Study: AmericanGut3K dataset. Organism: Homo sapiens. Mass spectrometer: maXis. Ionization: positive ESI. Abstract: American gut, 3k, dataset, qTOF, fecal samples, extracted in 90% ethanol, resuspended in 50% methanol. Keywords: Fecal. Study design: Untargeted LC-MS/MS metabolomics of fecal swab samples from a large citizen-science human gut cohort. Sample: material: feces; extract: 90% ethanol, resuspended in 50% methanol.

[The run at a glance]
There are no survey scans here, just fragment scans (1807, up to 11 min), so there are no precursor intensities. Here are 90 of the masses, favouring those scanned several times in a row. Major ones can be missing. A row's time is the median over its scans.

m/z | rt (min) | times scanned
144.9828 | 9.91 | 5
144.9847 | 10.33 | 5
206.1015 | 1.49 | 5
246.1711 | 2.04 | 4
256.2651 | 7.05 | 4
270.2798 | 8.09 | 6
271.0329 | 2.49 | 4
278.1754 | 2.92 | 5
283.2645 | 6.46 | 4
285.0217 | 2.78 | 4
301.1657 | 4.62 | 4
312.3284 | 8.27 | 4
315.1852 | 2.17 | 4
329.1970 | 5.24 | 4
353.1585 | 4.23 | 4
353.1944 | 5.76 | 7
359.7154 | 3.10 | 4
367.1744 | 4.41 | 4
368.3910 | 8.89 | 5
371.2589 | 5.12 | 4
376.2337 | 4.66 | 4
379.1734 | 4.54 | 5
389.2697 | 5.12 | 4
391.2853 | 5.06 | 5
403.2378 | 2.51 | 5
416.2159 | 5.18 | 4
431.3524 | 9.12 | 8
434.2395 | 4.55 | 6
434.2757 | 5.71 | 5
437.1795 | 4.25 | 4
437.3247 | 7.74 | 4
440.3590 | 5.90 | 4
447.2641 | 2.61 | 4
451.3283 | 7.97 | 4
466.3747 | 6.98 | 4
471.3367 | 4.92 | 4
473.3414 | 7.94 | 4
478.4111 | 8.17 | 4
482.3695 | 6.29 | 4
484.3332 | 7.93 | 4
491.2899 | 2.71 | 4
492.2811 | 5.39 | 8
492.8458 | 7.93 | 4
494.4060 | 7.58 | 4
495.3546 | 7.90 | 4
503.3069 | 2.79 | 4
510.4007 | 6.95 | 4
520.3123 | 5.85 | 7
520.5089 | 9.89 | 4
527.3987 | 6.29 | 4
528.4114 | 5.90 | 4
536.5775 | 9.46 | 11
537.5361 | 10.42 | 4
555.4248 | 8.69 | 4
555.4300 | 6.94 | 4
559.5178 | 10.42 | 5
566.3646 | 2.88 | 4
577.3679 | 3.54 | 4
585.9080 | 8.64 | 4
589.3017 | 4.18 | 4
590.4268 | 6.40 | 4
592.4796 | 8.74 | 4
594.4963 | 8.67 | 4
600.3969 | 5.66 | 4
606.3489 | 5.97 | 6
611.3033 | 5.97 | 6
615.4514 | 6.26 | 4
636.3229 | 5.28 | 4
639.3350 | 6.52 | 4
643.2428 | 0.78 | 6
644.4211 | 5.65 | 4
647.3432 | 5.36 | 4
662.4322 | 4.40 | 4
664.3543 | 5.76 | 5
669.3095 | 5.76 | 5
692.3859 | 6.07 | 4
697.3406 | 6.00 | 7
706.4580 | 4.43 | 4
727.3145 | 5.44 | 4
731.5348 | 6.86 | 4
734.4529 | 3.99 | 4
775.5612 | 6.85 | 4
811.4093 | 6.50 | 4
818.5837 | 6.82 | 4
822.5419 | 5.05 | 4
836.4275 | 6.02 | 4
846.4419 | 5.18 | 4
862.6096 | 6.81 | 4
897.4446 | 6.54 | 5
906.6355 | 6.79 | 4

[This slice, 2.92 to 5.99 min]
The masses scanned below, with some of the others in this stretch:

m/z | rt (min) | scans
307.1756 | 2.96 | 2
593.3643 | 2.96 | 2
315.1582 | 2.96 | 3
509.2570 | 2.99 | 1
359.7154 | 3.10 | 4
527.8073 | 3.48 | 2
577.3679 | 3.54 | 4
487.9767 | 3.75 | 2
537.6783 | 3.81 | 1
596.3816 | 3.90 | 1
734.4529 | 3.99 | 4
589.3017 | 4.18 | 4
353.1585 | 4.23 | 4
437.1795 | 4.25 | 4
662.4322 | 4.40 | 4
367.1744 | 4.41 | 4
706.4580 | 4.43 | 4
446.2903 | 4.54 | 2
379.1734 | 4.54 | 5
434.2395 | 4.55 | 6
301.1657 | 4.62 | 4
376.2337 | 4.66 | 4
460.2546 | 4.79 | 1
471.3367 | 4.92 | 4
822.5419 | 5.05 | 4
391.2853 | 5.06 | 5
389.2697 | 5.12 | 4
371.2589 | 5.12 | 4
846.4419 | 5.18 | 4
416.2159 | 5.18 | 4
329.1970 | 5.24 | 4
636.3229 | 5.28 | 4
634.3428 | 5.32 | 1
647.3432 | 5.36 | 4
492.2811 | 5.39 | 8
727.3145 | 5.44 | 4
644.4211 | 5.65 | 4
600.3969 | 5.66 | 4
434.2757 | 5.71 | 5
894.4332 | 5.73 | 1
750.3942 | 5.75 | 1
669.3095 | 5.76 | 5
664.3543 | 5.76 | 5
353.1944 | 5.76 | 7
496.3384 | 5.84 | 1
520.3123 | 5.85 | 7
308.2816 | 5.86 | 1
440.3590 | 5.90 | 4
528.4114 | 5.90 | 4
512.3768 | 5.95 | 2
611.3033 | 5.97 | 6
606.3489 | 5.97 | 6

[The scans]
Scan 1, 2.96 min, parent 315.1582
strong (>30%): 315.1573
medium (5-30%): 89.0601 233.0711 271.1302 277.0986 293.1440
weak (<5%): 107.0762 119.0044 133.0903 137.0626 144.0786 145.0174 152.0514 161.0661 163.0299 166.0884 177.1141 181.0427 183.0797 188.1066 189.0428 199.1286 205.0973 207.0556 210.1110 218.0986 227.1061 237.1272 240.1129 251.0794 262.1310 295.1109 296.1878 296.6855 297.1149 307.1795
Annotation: Ion formula probably C19H23O4+. This scan alone may not settle the call.

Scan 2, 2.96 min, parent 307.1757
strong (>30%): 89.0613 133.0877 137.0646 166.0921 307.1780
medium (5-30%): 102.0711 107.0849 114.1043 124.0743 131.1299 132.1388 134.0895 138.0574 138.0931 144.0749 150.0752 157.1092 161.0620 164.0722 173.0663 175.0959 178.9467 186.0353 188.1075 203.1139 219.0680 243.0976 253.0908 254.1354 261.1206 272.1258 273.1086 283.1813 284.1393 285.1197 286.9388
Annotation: Small ions: 132.1388 C7H18NO+, 107.0849 C8H11+. No formula scored well. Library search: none.

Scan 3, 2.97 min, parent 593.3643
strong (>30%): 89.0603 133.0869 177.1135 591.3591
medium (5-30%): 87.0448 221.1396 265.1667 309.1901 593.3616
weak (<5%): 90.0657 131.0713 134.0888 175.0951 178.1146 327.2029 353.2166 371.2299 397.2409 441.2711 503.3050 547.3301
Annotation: Small ions: 89.0603 C4H9O2+, 87.0448 C4H7O2+. Often a marker: 89.0603 (polyethylene glycol unit); isomers are possible. No formula scored well. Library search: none.

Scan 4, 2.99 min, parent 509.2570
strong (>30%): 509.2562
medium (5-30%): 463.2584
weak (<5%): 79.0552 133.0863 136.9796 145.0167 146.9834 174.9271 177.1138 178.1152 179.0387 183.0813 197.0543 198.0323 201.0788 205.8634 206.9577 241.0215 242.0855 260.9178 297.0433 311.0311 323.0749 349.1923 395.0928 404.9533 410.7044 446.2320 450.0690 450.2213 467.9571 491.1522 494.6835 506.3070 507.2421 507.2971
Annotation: Ion formula probably C21H42NaO12+. This ion alone may not settle the call.

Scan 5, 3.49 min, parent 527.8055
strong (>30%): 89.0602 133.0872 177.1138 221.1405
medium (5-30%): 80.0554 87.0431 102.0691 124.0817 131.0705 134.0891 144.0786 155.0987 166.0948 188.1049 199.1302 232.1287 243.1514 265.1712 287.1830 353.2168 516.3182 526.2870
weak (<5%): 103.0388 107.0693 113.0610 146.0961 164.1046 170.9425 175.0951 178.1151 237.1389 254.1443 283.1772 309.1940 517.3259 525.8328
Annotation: Small ions: 131.0705 C6H11O3+, 89.0602 C4H9O2+, 87.0431 C4H7O2+. Often a marker: 89.0602 (polyethylene glycol unit); isomers are possible. No formula scored well. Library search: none.

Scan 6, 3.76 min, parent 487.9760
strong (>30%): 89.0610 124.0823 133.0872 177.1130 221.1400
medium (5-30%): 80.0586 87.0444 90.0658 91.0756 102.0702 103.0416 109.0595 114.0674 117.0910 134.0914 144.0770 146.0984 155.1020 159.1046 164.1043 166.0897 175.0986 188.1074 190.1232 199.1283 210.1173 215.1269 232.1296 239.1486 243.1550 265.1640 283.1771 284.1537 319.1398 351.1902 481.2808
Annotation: Small ions: 117.0910 C6H13O2+, 91.0756 C4H11O2+, 87.0444 C4H7O2+. No formula scored well. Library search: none.

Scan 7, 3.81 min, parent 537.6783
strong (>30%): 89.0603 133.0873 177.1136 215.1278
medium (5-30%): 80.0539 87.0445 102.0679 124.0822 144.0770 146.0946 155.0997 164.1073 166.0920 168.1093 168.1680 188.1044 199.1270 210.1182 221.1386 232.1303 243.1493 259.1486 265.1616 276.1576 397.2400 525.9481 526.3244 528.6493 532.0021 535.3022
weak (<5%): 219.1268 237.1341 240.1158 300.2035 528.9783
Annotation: Small ions: 164.1073 C10H14NO+, 89.0603 C4H9O2+, 87.0445 C4H7O2+. Often a marker: 89.0603 (polyethylene glycol unit); isomers are possible. No formula scored well. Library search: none.

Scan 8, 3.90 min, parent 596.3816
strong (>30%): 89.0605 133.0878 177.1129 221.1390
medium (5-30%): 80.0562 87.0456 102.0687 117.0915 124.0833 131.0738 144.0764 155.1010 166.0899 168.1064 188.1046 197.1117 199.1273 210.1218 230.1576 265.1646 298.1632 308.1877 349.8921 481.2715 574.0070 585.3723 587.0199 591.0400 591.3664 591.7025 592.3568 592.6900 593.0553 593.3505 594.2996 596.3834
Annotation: Ion formula probably C32H54NO9+. This ion alone may not settle the call. (p = 0.65).
Fragment ions: m/z 117.0915 C6H13O2+; m/z 265.1646 C12H25O6+; m/z 298.1632 C15H24NO5+; m/z 596.3834 C32H54NO9+ (precursor)

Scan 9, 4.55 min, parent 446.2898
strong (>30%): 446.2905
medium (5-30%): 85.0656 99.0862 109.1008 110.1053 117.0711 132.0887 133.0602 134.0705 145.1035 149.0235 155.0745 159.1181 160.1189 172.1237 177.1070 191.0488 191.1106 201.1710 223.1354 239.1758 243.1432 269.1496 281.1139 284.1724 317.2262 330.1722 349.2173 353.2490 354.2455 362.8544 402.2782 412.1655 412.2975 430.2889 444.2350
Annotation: Ion formula probably C26H40NO5+. This scan alone may not settle the call.

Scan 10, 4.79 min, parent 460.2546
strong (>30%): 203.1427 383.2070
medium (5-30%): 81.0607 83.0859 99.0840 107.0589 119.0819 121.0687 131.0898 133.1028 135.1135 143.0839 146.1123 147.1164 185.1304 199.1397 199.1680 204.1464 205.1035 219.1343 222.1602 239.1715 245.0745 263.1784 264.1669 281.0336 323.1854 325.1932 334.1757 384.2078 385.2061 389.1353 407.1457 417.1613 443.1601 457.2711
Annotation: Ion formula probably C22H38NO9+. This scan alone may not settle the call.

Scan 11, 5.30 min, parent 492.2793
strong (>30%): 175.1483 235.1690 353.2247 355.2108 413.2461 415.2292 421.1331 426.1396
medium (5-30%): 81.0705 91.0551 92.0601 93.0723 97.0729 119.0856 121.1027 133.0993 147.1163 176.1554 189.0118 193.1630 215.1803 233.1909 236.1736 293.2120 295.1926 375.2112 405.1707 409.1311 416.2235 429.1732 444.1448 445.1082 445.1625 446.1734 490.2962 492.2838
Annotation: The ion is C23H42NO10+. (p = 0.94).
Fragment ions: m/z 81.0705 C6H9+; m/z 119.0856 C9H11+; m/z 147.1163 C11H15+; m/z 175.1483 C13H19+; m/z 176.1554 C13H20+•; m/z 215.1803 C16H23+; m/z 233.1909 C16H25O+; m/z 235.1690 C15H23O2+; m/z 293.2120 C18H29O3+; m/z 295.1926 C20H25NO+•; m/z 355.2108 C19H31O6+; m/z 415.2292 C21H35O8+ (loss of C2H7NO2); m/z 492.2838 C23H42NO10+ (precursor)

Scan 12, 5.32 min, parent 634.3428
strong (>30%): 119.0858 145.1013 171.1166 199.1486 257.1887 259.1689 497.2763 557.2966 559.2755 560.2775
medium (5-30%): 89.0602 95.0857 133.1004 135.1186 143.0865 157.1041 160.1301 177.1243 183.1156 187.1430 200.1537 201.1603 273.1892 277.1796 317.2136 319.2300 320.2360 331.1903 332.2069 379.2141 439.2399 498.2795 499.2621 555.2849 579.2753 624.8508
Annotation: Ion formula probably C30H52NO13+. (p = 0.60).
Fragment ions: m/z 89.0602 C4H9O2+; m/z 95.0857 C7H11+; m/z 119.0858 C9H11+; m/z 145.1013 C11H13+; m/z 171.1166 C13H15+; m/z 183.1156 C14H15+; m/z 199.1486 C15H19+; m/z 257.1887 C18H25O+; m/z 259.1689 C17H23O2+; m/z 277.1796 C17H25O3+; m/z 317.2136 C23H27N+•; m/z 319.2300 C23H29N+•; m/z 320.2360 C23H30N+; m/z 331.1903 C20H27O4+; m/z 332.2069 C16H30NO6+; m/z 498.2795 C26H42O9+•; m/z 557.2966 C28H45O11+ (loss of C2H7NO2); m/z 559.2755 C27H43O12+ (loss of C3H9NO)

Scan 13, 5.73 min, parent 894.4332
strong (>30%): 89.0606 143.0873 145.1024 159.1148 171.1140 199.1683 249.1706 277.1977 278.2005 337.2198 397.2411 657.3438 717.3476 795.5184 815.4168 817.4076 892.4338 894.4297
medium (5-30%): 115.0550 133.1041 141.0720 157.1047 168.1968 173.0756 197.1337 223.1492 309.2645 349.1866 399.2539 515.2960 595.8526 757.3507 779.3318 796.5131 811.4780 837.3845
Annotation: Ion formula probably C41H68NO20+. This ion alone may not settle the call.

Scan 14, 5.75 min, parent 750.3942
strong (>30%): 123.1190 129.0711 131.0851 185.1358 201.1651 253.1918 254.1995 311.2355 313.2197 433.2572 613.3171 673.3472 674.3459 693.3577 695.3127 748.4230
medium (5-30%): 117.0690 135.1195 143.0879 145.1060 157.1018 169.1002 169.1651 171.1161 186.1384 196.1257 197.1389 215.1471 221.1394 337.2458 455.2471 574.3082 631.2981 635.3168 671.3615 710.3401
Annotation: Ion formula probably C35H60NO16+. This scan alone may not settle the call. (p = 0.71).
Fragment ions: m/z 117.0690 C9H9+; m/z 131.0851 C10H11+; m/z 157.1018 C12H13+; m/z 169.1002 C13H13+; m/z 171.1161 C13H15+; m/z 221.1394 C13H19NO2+•; m/z 311.2355 C22H31O+; m/z 433.2572 C25H37O6+; m/z 455.2471 C20H39O11+; m/z 574.3082 C24H48NO14+; m/z 613.3171 C31H49O12+; m/z 635.3168 C29H49NO14+•; m/z 671.3615 C34H55O13+ (loss of CH5NO3); m/z 674.3459 C33H54O14+•; m/z 693.3577 C32H55NO15+•

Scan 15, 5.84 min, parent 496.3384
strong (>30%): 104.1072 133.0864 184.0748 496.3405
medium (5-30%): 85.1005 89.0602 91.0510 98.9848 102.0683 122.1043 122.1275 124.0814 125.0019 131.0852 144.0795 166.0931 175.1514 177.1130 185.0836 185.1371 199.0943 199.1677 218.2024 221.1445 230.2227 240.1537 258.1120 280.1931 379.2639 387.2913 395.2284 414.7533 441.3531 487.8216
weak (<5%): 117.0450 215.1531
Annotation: The ion is C24H51NO7P+. (p = 1.00). Likely class: Glycerophospholipids.
Fragment ions: m/z 85.1005 C6H13+; m/z 98.9848 H4O4P+; m/z 104.1072 C5H14NO+; m/z 131.0852 C10H11+; m/z 144.0795 C10H10N+; m/z 184.0748 C12H10NO+; m/z 185.0836 C12H11NO+•; m/z 199.1677 C12H23O2+; m/z 496.3405 C24H51NO7P+ (precursor)

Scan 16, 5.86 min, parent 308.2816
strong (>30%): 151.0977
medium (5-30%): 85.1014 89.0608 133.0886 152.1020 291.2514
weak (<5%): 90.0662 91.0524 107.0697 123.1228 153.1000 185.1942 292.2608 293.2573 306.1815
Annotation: Ion formula probably C16H38NO4+. This ion alone may not settle the call.

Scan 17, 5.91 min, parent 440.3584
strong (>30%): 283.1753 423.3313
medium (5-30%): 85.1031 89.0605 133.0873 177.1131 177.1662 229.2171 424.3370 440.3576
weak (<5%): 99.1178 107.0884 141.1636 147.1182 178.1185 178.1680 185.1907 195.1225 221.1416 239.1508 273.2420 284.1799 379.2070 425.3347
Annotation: The ion is C22H50NO7+. (p = 0.99). Likely class: Organooxygen compounds.
Fragment ions: m/z 89.0605 C4H9O2+; m/z 229.2171 C14H29O2+; m/z 283.1753 C12H27O7+; m/z 423.3313 C22H47O7+ (loss of NH3); m/z 440.3576 C22H50NO7+ (precursor)

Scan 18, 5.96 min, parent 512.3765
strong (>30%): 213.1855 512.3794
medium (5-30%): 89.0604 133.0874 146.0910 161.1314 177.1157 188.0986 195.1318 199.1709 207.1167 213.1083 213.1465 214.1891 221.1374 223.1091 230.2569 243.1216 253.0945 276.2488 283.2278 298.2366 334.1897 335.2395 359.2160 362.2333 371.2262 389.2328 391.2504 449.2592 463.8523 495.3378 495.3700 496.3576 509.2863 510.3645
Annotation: Small ions: 161.1314 C12H17+, 89.0604 C4H9O2+. Often a marker: 89.0604 (polyethylene glycol unit); isomers are possible. No formula scored well. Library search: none.

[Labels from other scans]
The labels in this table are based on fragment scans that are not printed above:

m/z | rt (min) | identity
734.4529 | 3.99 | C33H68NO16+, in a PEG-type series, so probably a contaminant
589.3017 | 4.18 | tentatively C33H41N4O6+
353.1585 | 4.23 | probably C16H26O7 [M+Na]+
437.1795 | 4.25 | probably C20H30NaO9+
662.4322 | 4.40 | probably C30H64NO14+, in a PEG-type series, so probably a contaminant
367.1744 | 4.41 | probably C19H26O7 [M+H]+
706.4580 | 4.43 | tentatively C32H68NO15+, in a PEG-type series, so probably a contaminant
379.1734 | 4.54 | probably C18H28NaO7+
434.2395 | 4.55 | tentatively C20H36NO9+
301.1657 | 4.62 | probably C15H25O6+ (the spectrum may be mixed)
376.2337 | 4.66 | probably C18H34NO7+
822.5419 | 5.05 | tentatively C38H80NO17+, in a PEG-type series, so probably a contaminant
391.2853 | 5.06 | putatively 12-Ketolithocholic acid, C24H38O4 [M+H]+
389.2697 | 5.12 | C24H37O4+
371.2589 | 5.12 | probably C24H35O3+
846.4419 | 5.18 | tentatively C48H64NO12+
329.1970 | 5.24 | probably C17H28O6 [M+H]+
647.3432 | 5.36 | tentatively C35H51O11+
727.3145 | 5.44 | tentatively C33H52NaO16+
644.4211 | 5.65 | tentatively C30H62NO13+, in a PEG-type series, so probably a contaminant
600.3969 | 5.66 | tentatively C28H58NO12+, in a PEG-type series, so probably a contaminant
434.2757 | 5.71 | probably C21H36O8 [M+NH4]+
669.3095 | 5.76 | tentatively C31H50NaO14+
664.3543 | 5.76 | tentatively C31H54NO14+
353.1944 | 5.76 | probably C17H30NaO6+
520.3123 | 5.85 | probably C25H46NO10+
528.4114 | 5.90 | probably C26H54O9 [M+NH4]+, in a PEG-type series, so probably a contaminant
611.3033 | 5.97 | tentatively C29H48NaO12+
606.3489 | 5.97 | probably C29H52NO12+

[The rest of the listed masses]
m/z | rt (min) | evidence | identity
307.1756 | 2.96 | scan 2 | unlabelled
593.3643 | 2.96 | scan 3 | unlabelled
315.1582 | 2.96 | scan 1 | tentatively C19H23O4+
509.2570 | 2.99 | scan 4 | tentatively C21H42NaO12+
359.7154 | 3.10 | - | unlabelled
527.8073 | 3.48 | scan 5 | unlabelled
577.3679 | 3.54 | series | probably an ethoxylated polymer, one of a series 44.026 Da apart in neutral mass
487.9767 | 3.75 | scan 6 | unlabelled
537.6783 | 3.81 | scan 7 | unlabelled
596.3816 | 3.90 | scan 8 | tentatively C32H54NO9+
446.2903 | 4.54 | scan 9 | tentatively C26H40NO5+
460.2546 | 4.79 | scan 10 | tentatively C22H38NO9+
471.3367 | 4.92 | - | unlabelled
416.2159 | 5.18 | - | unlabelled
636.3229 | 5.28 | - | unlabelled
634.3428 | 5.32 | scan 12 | tentatively C30H52NO13+
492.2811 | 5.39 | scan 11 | C23H42NO10+
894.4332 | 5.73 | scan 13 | tentatively C41H68NO20+
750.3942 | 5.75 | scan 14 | tentatively C35H60NO16+
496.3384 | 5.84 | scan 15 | C24H51NO7P+
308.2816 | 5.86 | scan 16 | tentatively C16H38NO4+, in a PEG-type series, so probably a contaminant
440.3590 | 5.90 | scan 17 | C22H50NO7+, in a PEG-type series, so probably a contaminant
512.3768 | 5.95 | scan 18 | unlabelled